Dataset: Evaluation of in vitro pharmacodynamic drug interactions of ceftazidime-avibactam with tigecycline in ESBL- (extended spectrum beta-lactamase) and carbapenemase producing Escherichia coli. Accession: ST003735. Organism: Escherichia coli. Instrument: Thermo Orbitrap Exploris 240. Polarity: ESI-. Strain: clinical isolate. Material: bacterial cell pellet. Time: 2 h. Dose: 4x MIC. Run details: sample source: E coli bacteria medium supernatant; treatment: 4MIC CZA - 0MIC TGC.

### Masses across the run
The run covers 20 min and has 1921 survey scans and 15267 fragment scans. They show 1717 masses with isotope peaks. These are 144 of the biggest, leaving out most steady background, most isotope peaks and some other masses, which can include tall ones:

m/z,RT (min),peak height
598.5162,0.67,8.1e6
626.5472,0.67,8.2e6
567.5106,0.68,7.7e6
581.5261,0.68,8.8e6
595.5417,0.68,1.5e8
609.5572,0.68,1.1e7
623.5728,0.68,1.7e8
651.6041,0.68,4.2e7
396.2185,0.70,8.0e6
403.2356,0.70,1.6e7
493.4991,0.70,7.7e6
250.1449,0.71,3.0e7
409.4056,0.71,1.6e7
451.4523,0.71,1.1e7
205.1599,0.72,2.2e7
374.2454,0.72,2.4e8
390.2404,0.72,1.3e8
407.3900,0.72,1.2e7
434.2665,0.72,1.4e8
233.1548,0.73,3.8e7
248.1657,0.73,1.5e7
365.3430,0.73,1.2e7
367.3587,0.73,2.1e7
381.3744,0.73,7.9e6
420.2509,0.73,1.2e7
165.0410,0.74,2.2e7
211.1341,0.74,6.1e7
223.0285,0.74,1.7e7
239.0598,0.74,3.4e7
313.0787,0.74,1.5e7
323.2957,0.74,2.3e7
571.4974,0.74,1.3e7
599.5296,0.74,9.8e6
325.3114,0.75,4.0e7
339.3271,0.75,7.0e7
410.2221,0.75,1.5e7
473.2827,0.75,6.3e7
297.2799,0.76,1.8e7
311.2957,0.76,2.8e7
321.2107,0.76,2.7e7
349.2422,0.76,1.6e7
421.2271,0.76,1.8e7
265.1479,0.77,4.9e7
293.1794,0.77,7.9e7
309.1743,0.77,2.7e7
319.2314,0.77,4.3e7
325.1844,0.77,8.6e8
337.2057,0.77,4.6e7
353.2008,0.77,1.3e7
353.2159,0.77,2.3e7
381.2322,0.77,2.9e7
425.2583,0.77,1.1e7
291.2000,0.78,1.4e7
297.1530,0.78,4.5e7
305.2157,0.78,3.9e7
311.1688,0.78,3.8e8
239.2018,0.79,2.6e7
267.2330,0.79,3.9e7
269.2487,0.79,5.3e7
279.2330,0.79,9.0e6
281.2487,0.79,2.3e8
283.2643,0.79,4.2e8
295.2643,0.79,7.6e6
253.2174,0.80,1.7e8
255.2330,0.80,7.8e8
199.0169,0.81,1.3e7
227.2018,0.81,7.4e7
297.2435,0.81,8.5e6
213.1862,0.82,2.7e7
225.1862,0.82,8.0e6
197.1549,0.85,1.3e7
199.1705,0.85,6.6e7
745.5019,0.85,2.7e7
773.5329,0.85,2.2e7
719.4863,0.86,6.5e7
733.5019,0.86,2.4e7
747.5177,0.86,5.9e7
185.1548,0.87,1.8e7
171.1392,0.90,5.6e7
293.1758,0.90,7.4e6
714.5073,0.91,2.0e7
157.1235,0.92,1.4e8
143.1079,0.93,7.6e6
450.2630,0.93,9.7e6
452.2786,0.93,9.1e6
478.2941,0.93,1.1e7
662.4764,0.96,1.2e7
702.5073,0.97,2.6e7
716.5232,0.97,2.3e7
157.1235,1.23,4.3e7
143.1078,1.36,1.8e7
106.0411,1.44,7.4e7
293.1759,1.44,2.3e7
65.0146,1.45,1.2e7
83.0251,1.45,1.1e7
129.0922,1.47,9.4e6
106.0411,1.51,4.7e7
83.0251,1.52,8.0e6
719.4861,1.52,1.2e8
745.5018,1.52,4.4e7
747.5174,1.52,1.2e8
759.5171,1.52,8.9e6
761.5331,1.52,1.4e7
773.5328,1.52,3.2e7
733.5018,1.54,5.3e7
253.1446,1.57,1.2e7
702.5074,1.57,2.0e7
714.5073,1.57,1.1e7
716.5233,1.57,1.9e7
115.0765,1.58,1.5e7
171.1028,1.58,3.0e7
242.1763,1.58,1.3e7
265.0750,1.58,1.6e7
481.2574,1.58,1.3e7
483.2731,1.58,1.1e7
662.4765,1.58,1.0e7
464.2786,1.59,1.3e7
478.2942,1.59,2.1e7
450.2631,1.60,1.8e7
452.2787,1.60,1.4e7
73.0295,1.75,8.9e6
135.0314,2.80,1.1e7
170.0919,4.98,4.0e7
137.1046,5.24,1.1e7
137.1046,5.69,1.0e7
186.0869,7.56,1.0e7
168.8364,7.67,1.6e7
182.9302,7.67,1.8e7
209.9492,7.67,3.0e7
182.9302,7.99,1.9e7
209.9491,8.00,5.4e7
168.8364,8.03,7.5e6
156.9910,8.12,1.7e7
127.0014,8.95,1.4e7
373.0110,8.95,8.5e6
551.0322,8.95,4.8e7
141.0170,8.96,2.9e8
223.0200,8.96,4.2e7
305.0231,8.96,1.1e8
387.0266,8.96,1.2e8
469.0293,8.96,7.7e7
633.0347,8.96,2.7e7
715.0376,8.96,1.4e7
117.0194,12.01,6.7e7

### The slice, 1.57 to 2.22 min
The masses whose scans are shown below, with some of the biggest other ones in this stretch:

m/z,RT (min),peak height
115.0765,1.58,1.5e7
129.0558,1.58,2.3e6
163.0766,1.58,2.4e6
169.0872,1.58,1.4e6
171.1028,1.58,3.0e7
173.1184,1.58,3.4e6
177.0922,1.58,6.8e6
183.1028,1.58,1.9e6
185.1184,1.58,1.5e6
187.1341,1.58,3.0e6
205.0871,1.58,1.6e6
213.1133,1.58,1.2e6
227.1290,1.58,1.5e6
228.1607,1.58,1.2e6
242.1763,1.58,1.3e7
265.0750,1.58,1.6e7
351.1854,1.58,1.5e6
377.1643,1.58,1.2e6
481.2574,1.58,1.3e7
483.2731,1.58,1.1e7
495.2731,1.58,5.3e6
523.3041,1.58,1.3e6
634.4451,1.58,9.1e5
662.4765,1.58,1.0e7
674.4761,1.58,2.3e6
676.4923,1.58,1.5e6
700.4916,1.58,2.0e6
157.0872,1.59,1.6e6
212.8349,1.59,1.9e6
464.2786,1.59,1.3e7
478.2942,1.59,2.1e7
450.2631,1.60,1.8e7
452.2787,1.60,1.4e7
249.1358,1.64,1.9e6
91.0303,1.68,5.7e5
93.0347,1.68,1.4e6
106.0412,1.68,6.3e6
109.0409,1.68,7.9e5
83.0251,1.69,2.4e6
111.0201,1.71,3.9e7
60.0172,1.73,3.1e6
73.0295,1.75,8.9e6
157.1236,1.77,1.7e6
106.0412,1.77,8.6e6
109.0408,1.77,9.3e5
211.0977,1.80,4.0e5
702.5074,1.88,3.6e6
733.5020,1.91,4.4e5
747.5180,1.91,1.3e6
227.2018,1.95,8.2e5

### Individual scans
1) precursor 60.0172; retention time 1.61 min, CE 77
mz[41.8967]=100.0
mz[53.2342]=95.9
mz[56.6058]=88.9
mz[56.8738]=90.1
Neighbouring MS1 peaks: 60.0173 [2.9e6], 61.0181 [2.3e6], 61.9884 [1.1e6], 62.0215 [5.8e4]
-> Best ion formula, uncertain: C2H3O2-. The selected precursor is its M+1 isotope peak.

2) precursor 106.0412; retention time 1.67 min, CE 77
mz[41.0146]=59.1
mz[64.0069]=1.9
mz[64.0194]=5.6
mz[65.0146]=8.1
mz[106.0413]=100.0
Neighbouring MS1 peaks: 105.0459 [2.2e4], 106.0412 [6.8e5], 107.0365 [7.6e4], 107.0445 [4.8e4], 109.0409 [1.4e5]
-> C5H4N3-; most likely C5H5N3 as [M-H]-. No structure assigned.
Assigned peaks:
- m/z 106.0413 C5H4N3- precursor
- m/z 65.0146 C3HN2- loss of C2H3N
- m/z 64.0194 C4H2N- loss of CH2N2
Chance of each structure for C5H5N3 [M-H]-:
- 5-ethynyl-1H-imidazol-2-amine, C#Cc1cnc(N)[nH]1 0.11
- CC(CC#N)=NC#N (in silico) 0.04
- not listed 0.85

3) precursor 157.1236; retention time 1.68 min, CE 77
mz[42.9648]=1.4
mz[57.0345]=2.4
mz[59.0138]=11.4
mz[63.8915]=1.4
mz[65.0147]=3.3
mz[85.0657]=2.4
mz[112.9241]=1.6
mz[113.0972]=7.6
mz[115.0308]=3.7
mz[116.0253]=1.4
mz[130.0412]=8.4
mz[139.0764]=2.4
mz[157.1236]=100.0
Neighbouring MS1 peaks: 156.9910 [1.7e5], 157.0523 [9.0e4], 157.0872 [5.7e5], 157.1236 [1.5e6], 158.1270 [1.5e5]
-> C9H17O2-; most likely C9H18O2 as [M-H]-. No structure assigned.
Assigned peaks:
- m/z 157.1236 C9H17O2- precursor
- m/z 113.0972 C7H13O- loss of C2H4O
- m/z 85.0657 C5H9O- loss of C4H8O
- m/z 59.0138 C2H3O2- loss of C7H14
- m/z 57.0345 C3H5O-
Chance of each structure for C9H18O2 [M-H]-:
- Heptyl acetate, CCCCCCCOC(C)=O 0.05
- 4-Methyl-octanoic Acid, CCCCC(C)CCC(=O)O 0.04
- Perlargonic acid, CCCCCCCCC(=O)O 0.04
- not listed 0.87

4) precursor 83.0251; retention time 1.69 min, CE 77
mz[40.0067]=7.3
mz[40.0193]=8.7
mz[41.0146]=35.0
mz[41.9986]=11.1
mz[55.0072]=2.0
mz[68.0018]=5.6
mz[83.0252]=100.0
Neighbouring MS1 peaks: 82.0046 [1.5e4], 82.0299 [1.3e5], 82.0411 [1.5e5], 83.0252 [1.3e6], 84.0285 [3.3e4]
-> The ion is C3H3N2O-.
Assigned peaks:
- m/z 83.0252 C3H3N2O- precursor
- m/z 68.0018 C2N2O-•
- m/z 41.9986 CNO- loss of C2H3N
- m/z 40.0193 C2H2N- loss of HNCO

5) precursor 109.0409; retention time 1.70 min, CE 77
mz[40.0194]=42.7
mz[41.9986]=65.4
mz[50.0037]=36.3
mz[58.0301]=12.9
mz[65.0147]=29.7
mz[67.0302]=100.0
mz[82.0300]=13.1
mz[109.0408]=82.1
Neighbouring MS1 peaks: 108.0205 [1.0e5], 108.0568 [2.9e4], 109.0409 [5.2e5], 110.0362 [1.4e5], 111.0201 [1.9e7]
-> C5H5N2O-; most likely C5H6N2O as [M-H]-. No structure assigned.
Assigned peaks:
- m/z 109.0408 C5H5N2O- precursor
- m/z 82.0300 C4H4NO- loss of HCN
- m/z 67.0302 C3H3N2- loss of C2H2O
- m/z 65.0147 C3HN2- loss of C2H4O
- m/z 50.0037 C3N- loss of C2H5NO
- m/z 41.9986 CNO- loss of C4H5N
- m/z 40.0194 C2H2N- loss of C3H3NO
Chance of each structure for C5H6N2O [M-H]-:
- N-[(Z)-2-cyanoethenyl]acetamide, CC(=O)NC=CC#N 0.31
- N-(1-cyanoethenyl)acetamide, C=C(C#N)NC(C)=O 0.08
- not listed 0.61

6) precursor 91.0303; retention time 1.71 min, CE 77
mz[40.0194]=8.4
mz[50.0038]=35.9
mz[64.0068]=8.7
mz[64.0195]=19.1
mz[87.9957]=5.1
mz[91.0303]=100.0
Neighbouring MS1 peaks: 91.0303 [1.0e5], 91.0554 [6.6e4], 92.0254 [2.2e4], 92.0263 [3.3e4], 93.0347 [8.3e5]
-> The ion is C5H3N2-.
Assigned peaks:
- m/z 91.0303 C5H3N2- precursor
- m/z 64.0195 C4H2N- loss of HCN
- m/z 64.0068 C3N2-•
- m/z 50.0038 C3N- loss of C2H3N

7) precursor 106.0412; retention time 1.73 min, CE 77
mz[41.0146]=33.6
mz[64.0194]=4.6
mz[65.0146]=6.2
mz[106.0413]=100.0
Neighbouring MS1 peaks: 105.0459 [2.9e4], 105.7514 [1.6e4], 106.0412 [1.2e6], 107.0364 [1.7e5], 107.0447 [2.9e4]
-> C5H4N3-; most likely C5H5N3 as [M-H]-. No structure assigned.
Assigned peaks:
- m/z 106.0413 C5H4N3- precursor
- m/z 65.0146 C3HN2- loss of C2H3N
- m/z 64.0194 C4H2N- loss of CH2N2
Chance of each structure for C5H5N3 [M-H]-:
- 5-ethynyl-1H-imidazol-2-amine, C#Cc1cnc(N)[nH]1 0.11
- CC(CC#N)=NC#N (in silico) 0.04
- not listed 0.85

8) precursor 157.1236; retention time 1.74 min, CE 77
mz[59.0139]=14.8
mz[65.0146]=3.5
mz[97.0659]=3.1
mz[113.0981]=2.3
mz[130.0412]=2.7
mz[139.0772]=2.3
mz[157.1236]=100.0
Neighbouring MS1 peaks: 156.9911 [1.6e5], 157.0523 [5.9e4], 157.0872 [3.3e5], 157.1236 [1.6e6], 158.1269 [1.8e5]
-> C9H17O2-; most likely C9H18O2 as [M-H]-. No structure assigned.
Assigned peaks:
- m/z 157.1236 C9H17O2- precursor
- m/z 113.0981 C7H13O- loss of C2H4O
- m/z 97.0659 C6H9O- loss of C3H8O
- m/z 59.0139 C2H3O2- loss of C7H14
Chance of each structure for C9H18O2 [M-H]-:
- 3,5,5-trimethyl-hexanoic acid, CC(CC(=O)O)CC(C)(C)C 0.10
- not listed 0.90

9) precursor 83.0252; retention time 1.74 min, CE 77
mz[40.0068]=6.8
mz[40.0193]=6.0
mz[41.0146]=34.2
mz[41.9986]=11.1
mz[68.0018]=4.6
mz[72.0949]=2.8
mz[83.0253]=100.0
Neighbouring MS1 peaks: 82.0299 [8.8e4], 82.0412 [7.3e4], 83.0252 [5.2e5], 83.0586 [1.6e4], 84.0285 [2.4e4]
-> C3H3N2O-; most likely C3H4N2O as [M-H]-. No structure assigned.
Assigned peaks:
- m/z 83.0253 C3H3N2O- precursor
- m/z 68.0018 C2N2O-•
- m/z 41.9986 CNO- loss of C2H3N
- m/z 40.0193 C2H2N- loss of HNCO
Chance of each structure for C3H4N2O [M-H]-:
- N-cyanoacetamide, CC(=O)NC#N 0.25
- not listed 0.75

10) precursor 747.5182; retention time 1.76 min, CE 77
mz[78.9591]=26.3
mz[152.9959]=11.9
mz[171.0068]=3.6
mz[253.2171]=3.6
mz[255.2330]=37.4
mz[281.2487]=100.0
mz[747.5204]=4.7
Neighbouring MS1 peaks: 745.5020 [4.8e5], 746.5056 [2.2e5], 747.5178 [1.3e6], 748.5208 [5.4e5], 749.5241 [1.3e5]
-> [M-H]- of PG 16:0_18:1, C40H77O10P (rule-based lipid annotation).
Assigned peaks:
- m/z 747.5204 C40H76O10P- precursor
- m/z 281.2487 C18H33O2-
- m/z 255.2330 C16H31O2-
- m/z 152.9959 C3H6O5P-
- m/z 78.9591 O3P-

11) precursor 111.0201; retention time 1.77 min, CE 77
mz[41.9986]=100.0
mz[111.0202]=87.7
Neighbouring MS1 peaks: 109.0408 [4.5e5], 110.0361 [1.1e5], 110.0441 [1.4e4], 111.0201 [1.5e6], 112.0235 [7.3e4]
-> The ion is C4H3N2O2-.
Assigned peaks:
- m/z 111.0202 C4H3N2O2- precursor
- m/z 41.9986 CNO- loss of C3H3NO

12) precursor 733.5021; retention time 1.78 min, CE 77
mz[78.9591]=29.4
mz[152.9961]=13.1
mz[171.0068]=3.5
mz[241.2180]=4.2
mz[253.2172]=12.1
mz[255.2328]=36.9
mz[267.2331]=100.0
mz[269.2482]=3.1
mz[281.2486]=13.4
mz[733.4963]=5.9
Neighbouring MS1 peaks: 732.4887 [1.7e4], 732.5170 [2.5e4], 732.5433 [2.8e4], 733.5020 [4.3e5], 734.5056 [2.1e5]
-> phosphatidylglycerol (or its isomer BMP); PG 16:0_17:1; C39H75O10P; [M-H]-. Chain lengths come from the fragments; sn-positions and double-bond positions are open.
Assigned peaks:
- m/z 733.4963 C39H74O10P- precursor
- m/z 281.2486 C18H33O2-
- m/z 267.2331 C17H31O2-
- m/z 255.2328 C16H31O2-
- m/z 253.2172 C16H29O2-
- m/z 241.2180 C15H29O2-
- m/z 152.9961 C3H6O5P-
- m/z 78.9591 O3P-

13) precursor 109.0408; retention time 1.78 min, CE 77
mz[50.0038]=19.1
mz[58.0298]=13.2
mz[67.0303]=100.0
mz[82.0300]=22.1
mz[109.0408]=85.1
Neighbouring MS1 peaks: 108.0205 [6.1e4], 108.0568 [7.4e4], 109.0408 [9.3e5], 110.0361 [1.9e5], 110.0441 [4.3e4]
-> C5H5N2O-; most likely C5H6N2O as [M-H]-. No structure assigned.
Assigned peaks:
- m/z 109.0408 C5H5N2O- precursor
- m/z 82.0300 C4H4NO- loss of HCN
- m/z 67.0303 C3H3N2- loss of C2H2O
- m/z 50.0038 C3N- loss of C2H5NO
Chance of each structure for C5H6N2O [M-H]-:
- N-[(Z)-2-cyanoethenyl]acetamide, CC(=O)NC=CC#N 0.36
- N-(1-cyanoethenyl)acetamide, C=C(C#N)NC(C)=O 0.12
- 1-Acetylimidazole, CC(=O)n1ccnc1 0.04
- not listed 0.48

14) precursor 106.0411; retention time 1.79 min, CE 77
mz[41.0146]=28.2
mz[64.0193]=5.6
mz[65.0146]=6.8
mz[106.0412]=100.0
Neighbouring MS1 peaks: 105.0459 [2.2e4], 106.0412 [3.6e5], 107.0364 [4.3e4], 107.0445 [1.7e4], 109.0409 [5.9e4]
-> C5H4N3-; most likely C5H5N3 as [M-H]-. No structure assigned.
Assigned peaks:
- m/z 106.0412 C5H4N3- precursor
- m/z 65.0146 C3HN2- loss of C2H3N
- m/z 64.0193 C4H2N- loss of CH2N2
Chance of each structure for C5H5N3 [M-H]-:
- 5-ethynyl-1H-imidazol-2-amine, C#Cc1cnc(N)[nH]1 0.11
- CC(CC#N)=NC#N (in silico) 0.04
- not listed 0.85

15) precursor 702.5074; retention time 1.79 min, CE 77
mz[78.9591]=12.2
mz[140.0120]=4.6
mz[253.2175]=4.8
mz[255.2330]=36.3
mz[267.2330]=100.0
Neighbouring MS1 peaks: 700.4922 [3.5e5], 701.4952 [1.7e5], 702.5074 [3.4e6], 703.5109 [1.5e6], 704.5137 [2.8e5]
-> PE 16:0_17:1, C38H74NO8P, [M-H]-; phosphatidylethanolamine by its class-specific fragments. Double-bond positions are not determined.
Assigned peaks:
- m/z 267.2330 C17H31O2-
- m/z 255.2330 C16H31O2-
- m/z 253.2175 C16H29O2-
- m/z 140.0120 C2H7NO4P-
- m/z 78.9591 O3P-

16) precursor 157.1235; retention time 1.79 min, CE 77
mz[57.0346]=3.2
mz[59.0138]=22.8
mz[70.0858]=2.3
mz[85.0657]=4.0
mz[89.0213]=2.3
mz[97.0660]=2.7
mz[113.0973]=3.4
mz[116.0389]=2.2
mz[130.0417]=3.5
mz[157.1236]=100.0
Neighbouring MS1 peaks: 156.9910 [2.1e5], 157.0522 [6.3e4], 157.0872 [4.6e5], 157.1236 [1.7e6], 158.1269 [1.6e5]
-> The ion is C9H17O2-. May be an in-source fragment.
Assigned peaks:
- m/z 157.1236 C9H17O2- precursor
- m/z 113.0973 C7H13O- loss of C2H4O
- m/z 97.0660 C6H9O- loss of C3H8O
- m/z 85.0657 C5H9O- loss of C4H8O
- m/z 59.0138 C2H3O2- loss of C7H14
- m/z 57.0346 C3H5O-

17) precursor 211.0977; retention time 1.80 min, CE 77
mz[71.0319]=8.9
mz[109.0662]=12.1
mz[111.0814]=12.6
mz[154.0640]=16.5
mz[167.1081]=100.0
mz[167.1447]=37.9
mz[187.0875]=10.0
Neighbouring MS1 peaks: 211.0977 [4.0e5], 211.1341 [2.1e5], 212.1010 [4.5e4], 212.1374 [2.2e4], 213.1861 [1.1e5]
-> Best ion formula, uncertain: C11H15O4-.
Assigned peaks:
- m/z 167.1081 C10H15O2- loss of CO2
- m/z 154.0640 C8H10O3-•
- m/z 111.0814 C7H11O-
- m/z 109.0662 C7H9O-

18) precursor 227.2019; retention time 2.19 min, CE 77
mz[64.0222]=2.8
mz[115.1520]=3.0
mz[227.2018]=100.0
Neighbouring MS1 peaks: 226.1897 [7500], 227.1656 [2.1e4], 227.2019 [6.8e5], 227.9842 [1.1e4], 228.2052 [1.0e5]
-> Best ion formula, uncertain: C14H27O2-. A better scan would help confirm this.

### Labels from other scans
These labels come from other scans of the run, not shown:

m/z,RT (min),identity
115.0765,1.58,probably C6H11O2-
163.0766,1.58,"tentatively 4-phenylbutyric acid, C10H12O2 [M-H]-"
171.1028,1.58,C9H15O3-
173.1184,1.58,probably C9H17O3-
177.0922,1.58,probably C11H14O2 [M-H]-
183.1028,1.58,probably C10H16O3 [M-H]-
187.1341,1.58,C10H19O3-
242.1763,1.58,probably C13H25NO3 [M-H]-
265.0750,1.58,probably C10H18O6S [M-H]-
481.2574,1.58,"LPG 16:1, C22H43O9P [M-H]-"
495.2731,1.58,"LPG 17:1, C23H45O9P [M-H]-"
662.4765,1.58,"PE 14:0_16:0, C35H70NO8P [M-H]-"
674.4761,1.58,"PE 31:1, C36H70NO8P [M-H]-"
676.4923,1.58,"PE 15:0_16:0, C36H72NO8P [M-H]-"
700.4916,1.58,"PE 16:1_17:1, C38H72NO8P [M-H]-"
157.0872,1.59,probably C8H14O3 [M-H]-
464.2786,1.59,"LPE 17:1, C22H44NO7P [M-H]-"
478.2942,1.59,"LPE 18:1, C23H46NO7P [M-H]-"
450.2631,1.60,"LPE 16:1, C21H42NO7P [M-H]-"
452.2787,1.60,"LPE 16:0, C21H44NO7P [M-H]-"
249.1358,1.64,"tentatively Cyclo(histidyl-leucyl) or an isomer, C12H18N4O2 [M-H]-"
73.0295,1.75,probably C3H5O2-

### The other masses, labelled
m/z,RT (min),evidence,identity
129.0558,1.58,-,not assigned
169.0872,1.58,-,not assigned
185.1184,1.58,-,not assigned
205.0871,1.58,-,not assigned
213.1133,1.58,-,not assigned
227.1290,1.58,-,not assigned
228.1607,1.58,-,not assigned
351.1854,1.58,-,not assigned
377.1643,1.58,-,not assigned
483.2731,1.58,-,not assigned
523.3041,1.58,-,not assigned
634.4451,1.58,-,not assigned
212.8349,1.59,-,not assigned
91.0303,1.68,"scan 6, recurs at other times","C5H3N2- (perhaps background, or a peak's tail)"
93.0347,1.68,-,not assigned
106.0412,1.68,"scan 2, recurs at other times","probably C5H5N3 [M-H]- (perhaps background, or a peak's tail)"
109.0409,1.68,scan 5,probably C5H6N2O [M-H]-
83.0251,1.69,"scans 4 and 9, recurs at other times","probably C3H4N2O [M-H]- (perhaps background, or a peak's tail)"
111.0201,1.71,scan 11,C4H3N2O2-
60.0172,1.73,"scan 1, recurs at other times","perhaps an isotope peak of C2H3O2- (perhaps background, or a peak's tail)"
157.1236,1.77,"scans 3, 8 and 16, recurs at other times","probably C9H18O2 [M-H]- (perhaps background, or a peak's tail)"
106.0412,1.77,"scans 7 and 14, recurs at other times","probably C5H5N3 [M-H]- (perhaps background, or a peak's tail)"
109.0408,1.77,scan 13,probably C5H6N2O [M-H]-
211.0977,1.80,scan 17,tentatively C11H15O4-
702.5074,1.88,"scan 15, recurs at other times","PE 16:0_17:1, C38H74NO8P [M-H]- (perhaps background, or a peak's tail)"
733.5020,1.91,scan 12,"PG 16:0_17:1 or its isomer BMP, C39H75O10P [M-H]-"
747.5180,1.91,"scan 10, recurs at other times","PG 16:0_18:1 or its isomer BMP, C40H77O10P [M-H]- (perhaps background, or a peak's tail)"
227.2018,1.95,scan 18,tentatively C14H27O2-